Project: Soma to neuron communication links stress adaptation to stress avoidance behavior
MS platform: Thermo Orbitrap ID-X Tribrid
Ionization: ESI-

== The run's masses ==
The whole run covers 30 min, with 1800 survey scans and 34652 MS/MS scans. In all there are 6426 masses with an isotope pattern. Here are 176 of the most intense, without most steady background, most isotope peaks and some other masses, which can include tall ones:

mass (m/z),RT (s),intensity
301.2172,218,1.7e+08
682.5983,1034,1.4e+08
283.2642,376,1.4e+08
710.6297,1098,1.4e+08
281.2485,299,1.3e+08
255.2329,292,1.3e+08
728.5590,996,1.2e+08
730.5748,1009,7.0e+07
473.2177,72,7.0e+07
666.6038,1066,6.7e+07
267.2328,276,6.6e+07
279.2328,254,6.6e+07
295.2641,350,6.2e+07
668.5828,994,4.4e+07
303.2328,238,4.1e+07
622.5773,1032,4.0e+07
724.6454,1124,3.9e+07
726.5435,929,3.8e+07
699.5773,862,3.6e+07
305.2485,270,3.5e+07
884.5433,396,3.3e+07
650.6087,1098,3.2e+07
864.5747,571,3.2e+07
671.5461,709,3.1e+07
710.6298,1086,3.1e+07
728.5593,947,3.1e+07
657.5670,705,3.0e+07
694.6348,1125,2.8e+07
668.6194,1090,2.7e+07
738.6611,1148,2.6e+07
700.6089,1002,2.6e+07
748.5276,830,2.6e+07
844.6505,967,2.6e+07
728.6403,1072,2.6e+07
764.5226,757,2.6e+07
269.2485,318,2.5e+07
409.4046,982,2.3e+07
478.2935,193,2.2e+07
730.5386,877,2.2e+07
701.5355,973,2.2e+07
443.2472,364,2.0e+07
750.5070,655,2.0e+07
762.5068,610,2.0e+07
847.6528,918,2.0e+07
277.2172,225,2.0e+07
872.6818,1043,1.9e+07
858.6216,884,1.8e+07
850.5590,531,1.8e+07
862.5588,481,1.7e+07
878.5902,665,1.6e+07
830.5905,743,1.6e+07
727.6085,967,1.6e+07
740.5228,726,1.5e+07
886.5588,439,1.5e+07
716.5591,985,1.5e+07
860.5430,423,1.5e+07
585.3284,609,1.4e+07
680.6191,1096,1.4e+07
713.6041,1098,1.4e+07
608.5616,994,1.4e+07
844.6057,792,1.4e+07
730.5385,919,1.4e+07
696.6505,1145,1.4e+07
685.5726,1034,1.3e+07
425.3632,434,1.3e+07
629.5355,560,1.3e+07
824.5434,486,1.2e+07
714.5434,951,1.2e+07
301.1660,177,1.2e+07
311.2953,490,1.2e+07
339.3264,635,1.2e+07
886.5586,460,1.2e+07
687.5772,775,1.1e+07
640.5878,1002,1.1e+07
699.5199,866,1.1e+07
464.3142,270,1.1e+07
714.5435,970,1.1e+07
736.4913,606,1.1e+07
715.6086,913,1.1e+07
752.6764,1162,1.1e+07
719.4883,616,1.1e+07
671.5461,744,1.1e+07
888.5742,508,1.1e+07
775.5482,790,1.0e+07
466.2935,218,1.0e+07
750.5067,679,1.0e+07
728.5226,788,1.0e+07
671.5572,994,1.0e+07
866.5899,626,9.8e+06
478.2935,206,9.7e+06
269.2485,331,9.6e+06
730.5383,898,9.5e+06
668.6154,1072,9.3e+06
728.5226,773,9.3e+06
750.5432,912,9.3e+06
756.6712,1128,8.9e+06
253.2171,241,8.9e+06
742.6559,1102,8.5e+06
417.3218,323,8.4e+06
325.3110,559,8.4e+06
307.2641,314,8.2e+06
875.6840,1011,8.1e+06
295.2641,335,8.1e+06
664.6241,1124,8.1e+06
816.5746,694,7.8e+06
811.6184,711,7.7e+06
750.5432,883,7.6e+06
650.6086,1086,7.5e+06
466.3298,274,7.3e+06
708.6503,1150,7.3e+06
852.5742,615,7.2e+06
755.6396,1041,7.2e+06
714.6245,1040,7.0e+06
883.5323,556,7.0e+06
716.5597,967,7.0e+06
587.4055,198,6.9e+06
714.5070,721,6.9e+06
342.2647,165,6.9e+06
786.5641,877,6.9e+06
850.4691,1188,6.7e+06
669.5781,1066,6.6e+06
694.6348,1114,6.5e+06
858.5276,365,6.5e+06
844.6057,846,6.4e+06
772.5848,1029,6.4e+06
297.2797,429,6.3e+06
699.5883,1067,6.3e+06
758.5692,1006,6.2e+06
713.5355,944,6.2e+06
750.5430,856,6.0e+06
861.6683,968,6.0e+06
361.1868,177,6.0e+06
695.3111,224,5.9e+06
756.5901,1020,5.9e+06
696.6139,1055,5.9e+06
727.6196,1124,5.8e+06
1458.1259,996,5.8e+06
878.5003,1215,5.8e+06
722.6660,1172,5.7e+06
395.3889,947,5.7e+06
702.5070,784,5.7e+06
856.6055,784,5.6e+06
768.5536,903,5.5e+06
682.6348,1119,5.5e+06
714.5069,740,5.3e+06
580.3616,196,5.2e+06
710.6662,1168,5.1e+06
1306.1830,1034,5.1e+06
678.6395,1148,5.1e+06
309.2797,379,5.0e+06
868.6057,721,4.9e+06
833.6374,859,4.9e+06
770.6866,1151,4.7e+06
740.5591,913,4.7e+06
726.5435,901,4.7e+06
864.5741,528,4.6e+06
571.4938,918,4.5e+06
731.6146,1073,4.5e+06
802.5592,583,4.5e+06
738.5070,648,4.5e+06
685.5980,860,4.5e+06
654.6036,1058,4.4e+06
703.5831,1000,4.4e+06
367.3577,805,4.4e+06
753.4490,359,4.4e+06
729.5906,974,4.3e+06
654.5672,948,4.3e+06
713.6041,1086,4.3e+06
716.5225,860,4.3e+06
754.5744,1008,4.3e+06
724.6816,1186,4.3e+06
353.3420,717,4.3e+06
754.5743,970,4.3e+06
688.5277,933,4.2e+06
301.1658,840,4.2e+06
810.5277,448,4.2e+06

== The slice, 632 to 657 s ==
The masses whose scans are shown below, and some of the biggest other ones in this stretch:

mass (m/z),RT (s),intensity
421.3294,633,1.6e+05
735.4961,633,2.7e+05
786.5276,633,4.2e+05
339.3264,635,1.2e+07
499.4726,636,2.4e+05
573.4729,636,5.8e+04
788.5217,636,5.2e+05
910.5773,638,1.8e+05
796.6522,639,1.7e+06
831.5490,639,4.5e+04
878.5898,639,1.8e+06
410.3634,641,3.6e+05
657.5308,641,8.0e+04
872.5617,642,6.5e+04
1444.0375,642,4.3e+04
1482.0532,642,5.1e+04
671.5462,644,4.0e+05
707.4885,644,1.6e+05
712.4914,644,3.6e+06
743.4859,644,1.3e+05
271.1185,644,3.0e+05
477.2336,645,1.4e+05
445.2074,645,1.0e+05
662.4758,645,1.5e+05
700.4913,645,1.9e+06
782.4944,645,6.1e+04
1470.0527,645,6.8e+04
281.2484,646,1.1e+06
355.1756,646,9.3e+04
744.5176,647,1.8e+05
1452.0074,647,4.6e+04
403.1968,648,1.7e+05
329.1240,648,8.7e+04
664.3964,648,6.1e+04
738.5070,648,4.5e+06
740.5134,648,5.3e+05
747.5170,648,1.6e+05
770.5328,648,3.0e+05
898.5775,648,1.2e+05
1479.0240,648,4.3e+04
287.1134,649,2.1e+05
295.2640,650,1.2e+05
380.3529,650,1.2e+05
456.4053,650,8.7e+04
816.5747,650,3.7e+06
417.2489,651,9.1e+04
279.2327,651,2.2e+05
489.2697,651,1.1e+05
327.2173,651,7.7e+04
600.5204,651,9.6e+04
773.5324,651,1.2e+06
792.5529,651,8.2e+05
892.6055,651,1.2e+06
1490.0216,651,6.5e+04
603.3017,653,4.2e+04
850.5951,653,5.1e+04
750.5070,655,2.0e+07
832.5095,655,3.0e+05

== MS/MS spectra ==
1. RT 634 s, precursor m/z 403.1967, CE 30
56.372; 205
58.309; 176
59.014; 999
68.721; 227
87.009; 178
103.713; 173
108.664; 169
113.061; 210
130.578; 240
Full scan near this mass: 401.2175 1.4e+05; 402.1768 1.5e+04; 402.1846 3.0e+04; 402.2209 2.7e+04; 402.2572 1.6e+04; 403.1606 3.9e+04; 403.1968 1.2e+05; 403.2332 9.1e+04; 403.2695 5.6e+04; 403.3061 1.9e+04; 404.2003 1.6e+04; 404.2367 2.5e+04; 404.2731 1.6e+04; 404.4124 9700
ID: The ion is C19H31O9-. (p = 0.96) The spectrum may be mixed.
Assigned peaks: 59.014 C2H3O2- | 87.009 C3H3O3- | 113.061 C6H9O2-

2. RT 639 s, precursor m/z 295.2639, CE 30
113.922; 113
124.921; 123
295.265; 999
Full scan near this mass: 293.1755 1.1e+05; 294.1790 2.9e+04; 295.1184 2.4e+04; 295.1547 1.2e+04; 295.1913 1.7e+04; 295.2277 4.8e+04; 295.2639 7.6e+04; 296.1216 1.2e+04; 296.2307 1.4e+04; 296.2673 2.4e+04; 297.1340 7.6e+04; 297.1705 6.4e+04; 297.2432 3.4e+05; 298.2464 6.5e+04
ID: Ion formula probably C19H35O2-. A better scan would help confirm this. The spectrum may be mixed.

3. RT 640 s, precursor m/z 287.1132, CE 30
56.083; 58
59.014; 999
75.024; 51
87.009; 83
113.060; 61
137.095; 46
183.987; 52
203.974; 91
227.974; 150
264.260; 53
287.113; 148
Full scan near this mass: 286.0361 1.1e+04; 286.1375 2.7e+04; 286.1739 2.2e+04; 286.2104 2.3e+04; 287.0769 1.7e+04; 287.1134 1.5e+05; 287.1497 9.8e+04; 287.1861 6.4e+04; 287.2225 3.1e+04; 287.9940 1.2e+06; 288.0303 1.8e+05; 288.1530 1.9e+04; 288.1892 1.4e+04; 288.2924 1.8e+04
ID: Ion formula probably C13H19O7-. (p = 0.56) The spectrum may be mixed.
Assigned peaks: 59.014 C2H3O2- | 87.009 C3H3O3- | 113.060 C6H9O2- | 287.113 precursor

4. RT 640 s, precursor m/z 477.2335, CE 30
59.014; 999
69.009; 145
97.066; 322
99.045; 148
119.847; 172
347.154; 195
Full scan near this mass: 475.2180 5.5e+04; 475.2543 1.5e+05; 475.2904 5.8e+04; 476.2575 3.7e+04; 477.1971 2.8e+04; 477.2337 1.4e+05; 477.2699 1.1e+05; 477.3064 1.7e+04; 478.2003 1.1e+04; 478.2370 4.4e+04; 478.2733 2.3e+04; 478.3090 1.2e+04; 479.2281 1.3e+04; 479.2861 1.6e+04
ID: Ion formula probably C22H37O11-. (p = 0.54) The spectrum may be mixed.
Assigned peaks: 59.014 C2H3O2- | 97.066 C6H9O- | 99.045 C5H7O2-

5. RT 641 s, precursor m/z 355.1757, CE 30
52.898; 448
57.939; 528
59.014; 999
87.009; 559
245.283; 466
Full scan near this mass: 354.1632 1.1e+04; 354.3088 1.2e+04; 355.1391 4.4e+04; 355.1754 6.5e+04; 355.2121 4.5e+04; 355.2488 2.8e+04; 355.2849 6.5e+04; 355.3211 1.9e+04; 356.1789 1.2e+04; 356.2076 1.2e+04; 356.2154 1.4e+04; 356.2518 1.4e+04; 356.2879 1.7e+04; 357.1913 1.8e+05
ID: Ion formula probably C18H27O7-. (p = 0.77) The spectrum may be mixed.
Assigned peaks: 59.014 C2H3O2- | 87.009 C3H3O3-

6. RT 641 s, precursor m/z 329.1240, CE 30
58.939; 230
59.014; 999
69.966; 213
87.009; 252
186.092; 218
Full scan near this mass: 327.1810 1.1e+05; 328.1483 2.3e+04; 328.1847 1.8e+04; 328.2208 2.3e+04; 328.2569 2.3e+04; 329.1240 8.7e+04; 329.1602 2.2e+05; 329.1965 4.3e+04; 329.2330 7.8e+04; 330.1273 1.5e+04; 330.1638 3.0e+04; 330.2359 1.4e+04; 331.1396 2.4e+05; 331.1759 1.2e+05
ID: Ion formula probably C15H21O8-. (p = 0.85) The spectrum may be mixed.
Assigned peaks: 59.014 C2H3O2- | 87.009 C3H3O3-

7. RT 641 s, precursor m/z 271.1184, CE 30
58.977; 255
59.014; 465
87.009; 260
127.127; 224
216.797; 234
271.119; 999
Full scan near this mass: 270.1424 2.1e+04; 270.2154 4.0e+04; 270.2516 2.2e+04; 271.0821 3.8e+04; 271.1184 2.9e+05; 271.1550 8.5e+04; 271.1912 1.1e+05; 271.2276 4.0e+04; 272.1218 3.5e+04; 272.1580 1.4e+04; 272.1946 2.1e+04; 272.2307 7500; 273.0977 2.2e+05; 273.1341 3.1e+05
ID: Ion formula probably C13H19O6-. (p = 0.54).
Assigned peaks: 59.014 C2H3O2- | 87.009 C3H3O3- | 271.119 precursor

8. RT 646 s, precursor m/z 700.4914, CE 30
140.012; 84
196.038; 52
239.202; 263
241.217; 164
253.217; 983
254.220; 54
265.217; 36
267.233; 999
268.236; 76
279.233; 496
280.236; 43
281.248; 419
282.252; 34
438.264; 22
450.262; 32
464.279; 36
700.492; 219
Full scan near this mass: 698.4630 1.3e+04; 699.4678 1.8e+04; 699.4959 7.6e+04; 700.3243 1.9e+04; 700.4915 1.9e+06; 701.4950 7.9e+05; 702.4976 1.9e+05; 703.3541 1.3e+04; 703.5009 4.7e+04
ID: phosphatidylethanolamine; PE 16:1_17:1; C38H72NO8P; [M-H]-. Chain lengths come from the fragments; sn-positions and double-bond positions are open.
Assigned peaks: 140.012 C2H7NO4P- | 196.038 C5H11NO5P- | 239.202 C15H27O2- | 241.217 C15H29O2- | 253.217 C16H29O2- | 267.233 C17H31O2- | 279.233 C18H31O2- | 281.248 C18H33O2- | 700.492 precursor

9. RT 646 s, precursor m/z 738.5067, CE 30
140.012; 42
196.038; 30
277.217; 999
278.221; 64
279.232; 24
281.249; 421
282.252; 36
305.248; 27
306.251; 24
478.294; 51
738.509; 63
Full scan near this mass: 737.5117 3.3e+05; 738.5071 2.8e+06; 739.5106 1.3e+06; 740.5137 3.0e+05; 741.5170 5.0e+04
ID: The fragments point to phosphatidylethanolamine: PE 18:1_18:3, C41H74NO8P, [M-H]-.
Assigned peaks: 140.012 C2H7NO4P- | 277.217 C18H29O2- | 281.249 C18H33O2- | 478.294 C23H45NO7P- | 738.509 precursor

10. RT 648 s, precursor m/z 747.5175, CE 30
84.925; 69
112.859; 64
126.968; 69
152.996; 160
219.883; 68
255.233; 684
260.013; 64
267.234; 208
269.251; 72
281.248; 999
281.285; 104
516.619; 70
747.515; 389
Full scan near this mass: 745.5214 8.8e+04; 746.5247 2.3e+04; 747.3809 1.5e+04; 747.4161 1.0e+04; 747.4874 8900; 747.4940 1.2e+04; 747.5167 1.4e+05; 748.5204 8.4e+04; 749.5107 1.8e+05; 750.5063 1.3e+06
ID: Level 3: PG 16:0_18:1 | C40H77O10P | [M-H]-.
Assigned peaks: 152.996 C3H6O5P- | 255.233 C16H31O2- | 281.248 C18H33O2- | 281.285 C19H37O- | 747.515 precursor

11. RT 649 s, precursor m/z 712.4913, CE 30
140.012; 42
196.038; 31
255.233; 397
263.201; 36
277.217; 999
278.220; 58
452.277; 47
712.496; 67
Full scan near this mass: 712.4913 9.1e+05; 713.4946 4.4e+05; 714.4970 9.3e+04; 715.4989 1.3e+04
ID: Lipid: PE 16:0_18:3 (C39H72NO8P, [M-H]-).
Assigned peaks: 140.012 C2H7NO4P- | 255.233 C16H31O2- | 277.217 C18H29O2- | 452.277 C21H43NO7P- | 712.496 precursor

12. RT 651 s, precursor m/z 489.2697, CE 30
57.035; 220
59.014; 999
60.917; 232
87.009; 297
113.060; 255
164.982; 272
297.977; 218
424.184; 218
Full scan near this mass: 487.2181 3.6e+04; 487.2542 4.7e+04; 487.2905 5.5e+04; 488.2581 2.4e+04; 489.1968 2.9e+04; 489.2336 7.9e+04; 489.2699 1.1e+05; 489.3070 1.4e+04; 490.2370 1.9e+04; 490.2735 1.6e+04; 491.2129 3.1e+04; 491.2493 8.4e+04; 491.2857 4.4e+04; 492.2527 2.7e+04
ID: Ion formula probably C24H41O10-. This ion alone may not settle the call. (p = 0.85) The spectrum may be mixed.
Assigned peaks: 57.035 C3H5O- | 59.014 C2H3O2- | 87.009 C3H3O3- | 113.060 C6H9O2-

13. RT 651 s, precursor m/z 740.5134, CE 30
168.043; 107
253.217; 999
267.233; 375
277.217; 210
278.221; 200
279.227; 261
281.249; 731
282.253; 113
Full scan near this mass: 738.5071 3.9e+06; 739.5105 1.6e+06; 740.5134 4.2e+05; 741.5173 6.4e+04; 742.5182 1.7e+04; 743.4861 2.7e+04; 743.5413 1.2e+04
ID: Tentatively the lipid PE 36:4 (C41H74NO8P, [M-H]-). What was isolated is the M+2 isotope of that ion. (p = 0.58)

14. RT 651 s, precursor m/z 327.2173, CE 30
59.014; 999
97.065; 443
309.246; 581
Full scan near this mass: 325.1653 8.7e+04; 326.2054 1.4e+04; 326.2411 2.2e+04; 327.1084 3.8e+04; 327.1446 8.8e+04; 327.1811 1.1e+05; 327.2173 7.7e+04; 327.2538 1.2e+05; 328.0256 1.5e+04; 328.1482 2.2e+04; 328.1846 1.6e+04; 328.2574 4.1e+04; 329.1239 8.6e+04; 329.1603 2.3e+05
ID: Ion formula probably C18H31O5-. (p = 0.87) The spectrum may be mixed.
Assigned peaks: 59.014 C2H3O2- | 97.065 C6H9O-

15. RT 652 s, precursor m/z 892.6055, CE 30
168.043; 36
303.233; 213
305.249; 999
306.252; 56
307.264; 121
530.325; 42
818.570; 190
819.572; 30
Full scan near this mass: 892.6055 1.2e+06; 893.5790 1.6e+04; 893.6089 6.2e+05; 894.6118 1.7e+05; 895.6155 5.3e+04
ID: Lipid: PC 20:3_20:3 (C48H84NO8P, [M+CH3COO]-). Chain lengths come from the fragments; sn-positions and double-bond positions are open.
Assigned peaks: 303.233 C20H31O2- | 305.249 C20H33O2- | 307.264 C20H35O2- | 530.325 C27H49NO7P- | 818.570 C47H81NO8P- (C3H6O2 lost)

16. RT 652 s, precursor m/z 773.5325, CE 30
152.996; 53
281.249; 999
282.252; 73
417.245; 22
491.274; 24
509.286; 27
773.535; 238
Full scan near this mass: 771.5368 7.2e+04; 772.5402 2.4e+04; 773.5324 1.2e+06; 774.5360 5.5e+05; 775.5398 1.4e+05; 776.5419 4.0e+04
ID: phosphatidylglycerol (or its isomer BMP); PG 18:1_18:1; C42H79O10P; [M-H]-. Double-bond positions are not determined.
Assigned peaks: 152.996 C3H6O5P- | 281.249 C18H33O2- | 773.535 precursor

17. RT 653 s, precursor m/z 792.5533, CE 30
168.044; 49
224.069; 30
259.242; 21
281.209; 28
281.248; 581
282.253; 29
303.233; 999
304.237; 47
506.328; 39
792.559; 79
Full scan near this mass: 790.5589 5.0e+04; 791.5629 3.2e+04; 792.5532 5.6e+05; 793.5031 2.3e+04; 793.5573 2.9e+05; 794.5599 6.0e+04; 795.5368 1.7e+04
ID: C45H79NO8P-; most likely C45H80NO8P as [M-H]-. No structure assigned. (p = 1.00). Class: Glycerophospholipids.
Possible structures for C45H80NO8P [M-H]- (probability): PE-NMe2(18:1(9Z)/20:4(5Z,8Z,11Z,14Z)), CCCCCC=CCC=CCC=CCC=CCCCC(=O)OC(COC(=O)CCCCCCCC=CCCCCCCCC)COP(=O)(O)OCCN(C)C, p=0.24 | PE-NMe2(20:4(5Z,8Z,11Z,14Z)/18:1(9Z)), CCCCCC=CCC=CCC=CCC=CCCCC(=O)OCC(COP(=O)(O)OCCN(C)C)OC(=O)CCCCCCCC=CCCCCCCCC, p=0.14 | not listed, p=0.62
Assigned peaks: 168.044 C4H11NO4P- | 281.248 C18H33O2- | 303.233 C20H31O2- | 792.559 precursor

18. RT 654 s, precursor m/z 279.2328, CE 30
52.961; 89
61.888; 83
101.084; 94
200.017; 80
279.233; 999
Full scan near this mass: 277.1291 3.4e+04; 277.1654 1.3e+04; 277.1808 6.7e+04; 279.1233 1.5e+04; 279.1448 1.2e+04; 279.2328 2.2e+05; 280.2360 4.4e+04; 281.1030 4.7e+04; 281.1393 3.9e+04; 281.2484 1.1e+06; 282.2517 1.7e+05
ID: Ion formula probably C18H31O2-. A better scan would help confirm this.

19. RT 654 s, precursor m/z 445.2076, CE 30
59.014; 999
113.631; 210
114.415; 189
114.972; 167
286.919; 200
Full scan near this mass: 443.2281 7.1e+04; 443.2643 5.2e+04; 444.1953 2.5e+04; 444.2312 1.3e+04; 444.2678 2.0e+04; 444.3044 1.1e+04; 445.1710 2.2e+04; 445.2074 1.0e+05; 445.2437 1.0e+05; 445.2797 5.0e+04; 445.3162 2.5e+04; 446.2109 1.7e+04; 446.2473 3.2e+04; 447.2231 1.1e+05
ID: Ion formula probably C21H33O10-. A better scan would help confirm this. (p = 0.77) The spectrum may be mixed.
Assigned peaks: 59.014 C2H3O2-

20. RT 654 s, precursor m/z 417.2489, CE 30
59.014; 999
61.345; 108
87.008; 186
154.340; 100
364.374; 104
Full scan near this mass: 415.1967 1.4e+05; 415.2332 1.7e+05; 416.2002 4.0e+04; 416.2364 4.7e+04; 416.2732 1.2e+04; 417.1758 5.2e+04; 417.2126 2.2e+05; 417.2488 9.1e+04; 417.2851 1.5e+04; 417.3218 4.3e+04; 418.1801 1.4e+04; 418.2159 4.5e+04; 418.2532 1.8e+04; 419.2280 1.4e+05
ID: Ion formula probably C21H37O8-. (p = 0.84) The spectrum may be mixed.
Assigned peaks: 59.014 C2H3O2- | 87.008 C3H3O3-

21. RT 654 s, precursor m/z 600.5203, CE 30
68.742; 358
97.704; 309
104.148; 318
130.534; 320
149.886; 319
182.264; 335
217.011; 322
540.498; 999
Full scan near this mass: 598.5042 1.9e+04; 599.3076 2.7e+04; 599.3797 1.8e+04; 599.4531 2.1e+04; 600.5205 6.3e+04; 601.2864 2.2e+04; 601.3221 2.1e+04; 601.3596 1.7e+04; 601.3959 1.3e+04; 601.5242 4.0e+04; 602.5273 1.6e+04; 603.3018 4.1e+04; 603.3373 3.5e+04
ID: Probably Cer 33:0;O3, C33H67NO4, as [M+CH3COO]-. Some main peaks are unassigned, so the spectrum may be mixed.

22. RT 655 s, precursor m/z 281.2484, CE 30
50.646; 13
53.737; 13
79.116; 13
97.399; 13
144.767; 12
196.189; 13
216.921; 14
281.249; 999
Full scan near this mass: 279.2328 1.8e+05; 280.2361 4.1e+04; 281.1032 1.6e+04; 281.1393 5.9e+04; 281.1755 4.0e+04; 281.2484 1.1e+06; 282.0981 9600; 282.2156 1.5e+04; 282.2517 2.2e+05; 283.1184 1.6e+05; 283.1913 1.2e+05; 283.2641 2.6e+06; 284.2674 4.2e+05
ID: Ion formula probably C18H33O2-. A better scan would help confirm this.

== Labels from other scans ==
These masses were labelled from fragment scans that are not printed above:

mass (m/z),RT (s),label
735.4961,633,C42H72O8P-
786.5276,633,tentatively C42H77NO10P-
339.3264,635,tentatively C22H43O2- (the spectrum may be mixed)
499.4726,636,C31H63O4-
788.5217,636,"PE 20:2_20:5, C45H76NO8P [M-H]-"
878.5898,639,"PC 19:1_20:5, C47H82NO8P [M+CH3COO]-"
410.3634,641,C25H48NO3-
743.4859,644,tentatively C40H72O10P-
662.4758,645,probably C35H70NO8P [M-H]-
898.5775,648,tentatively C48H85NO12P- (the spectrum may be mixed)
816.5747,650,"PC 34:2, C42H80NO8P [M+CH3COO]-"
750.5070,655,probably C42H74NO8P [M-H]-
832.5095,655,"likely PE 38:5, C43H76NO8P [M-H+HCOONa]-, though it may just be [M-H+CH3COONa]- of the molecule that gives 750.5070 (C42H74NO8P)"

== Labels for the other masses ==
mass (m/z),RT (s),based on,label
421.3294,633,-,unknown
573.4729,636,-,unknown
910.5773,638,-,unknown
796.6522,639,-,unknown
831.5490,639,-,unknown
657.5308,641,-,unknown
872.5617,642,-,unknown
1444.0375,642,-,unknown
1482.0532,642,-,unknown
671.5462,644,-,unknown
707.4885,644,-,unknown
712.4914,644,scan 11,"PE 16:0_18:3, C39H72NO8P [M-H]-"
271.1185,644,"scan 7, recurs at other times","tentatively C13H19O6- (perhaps background, or a peak's tail)"
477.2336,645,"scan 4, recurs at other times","tentatively C22H37O11- (the spectrum may be mixed) (perhaps background, or a peak's tail)"
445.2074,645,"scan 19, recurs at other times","tentatively C21H33O10- (the spectrum may be mixed) (perhaps background, or a peak's tail)"
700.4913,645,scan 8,"PE 16:1_17:1, C38H72NO8P [M-H]-"
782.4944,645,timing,probably [M-H+CH3COONa]- of the molecule that gives 700.4913 (PE 16:1_17:1)
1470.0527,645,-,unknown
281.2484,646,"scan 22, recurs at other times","tentatively C18H33O2- (perhaps background, or a peak's tail)"
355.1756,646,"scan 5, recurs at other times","tentatively C18H27O7- (the spectrum may be mixed) (perhaps background, or a peak's tail)"
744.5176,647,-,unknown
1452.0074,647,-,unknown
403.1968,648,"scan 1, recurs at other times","C19H31O9- (the spectrum may be mixed) (perhaps background, or a peak's tail)"
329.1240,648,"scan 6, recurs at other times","tentatively C15H21O8- (the spectrum may be mixed) (perhaps background, or a peak's tail)"
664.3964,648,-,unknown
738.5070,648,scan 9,"PE 18:1_18:3, C41H74NO8P [M-H]-"
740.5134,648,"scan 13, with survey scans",probably an isotope peak of 738.5070
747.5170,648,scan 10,"PG 16:0_18:1 or its isomer BMP, C40H77O10P [M-H]-"
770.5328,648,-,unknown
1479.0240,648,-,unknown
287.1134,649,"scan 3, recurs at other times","tentatively C13H19O7- (the spectrum may be mixed) (perhaps background, or a peak's tail)"
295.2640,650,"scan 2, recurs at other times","tentatively C19H35O2- (the spectrum may be mixed) (perhaps background, or a peak's tail)"
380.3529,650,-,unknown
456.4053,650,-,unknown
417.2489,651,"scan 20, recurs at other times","tentatively C21H37O8- (the spectrum may be mixed) (perhaps background, or a peak's tail)"
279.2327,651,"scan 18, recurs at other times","tentatively C18H31O2- (perhaps background, or a peak's tail)"
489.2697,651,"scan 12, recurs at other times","tentatively C24H41O10- (the spectrum may be mixed) (perhaps background, or a peak's tail)"
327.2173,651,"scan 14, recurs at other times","tentatively C18H31O5- (the spectrum may be mixed) (perhaps background, or a peak's tail)"
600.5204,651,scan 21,"likely Cer 33:0;O3, C33H67NO4 [M+CH3COO]- (the spectrum may be mixed)"
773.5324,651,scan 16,"PG 18:1_18:1 or its isomer BMP, C42H79O10P [M-H]-"
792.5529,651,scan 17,probably C45H80NO8P [M-H]-
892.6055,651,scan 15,"PC 20:3_20:3, C48H84NO8P [M+CH3COO]-"
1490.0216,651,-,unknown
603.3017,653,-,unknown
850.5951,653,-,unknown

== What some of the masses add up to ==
- At 645 s, 2 masses probably come from one molecule, PE 16:1_17:1 (C38H72NO8P): 700.4913 [M-H]- and 782.4944 [M-H+CH3COONa]-.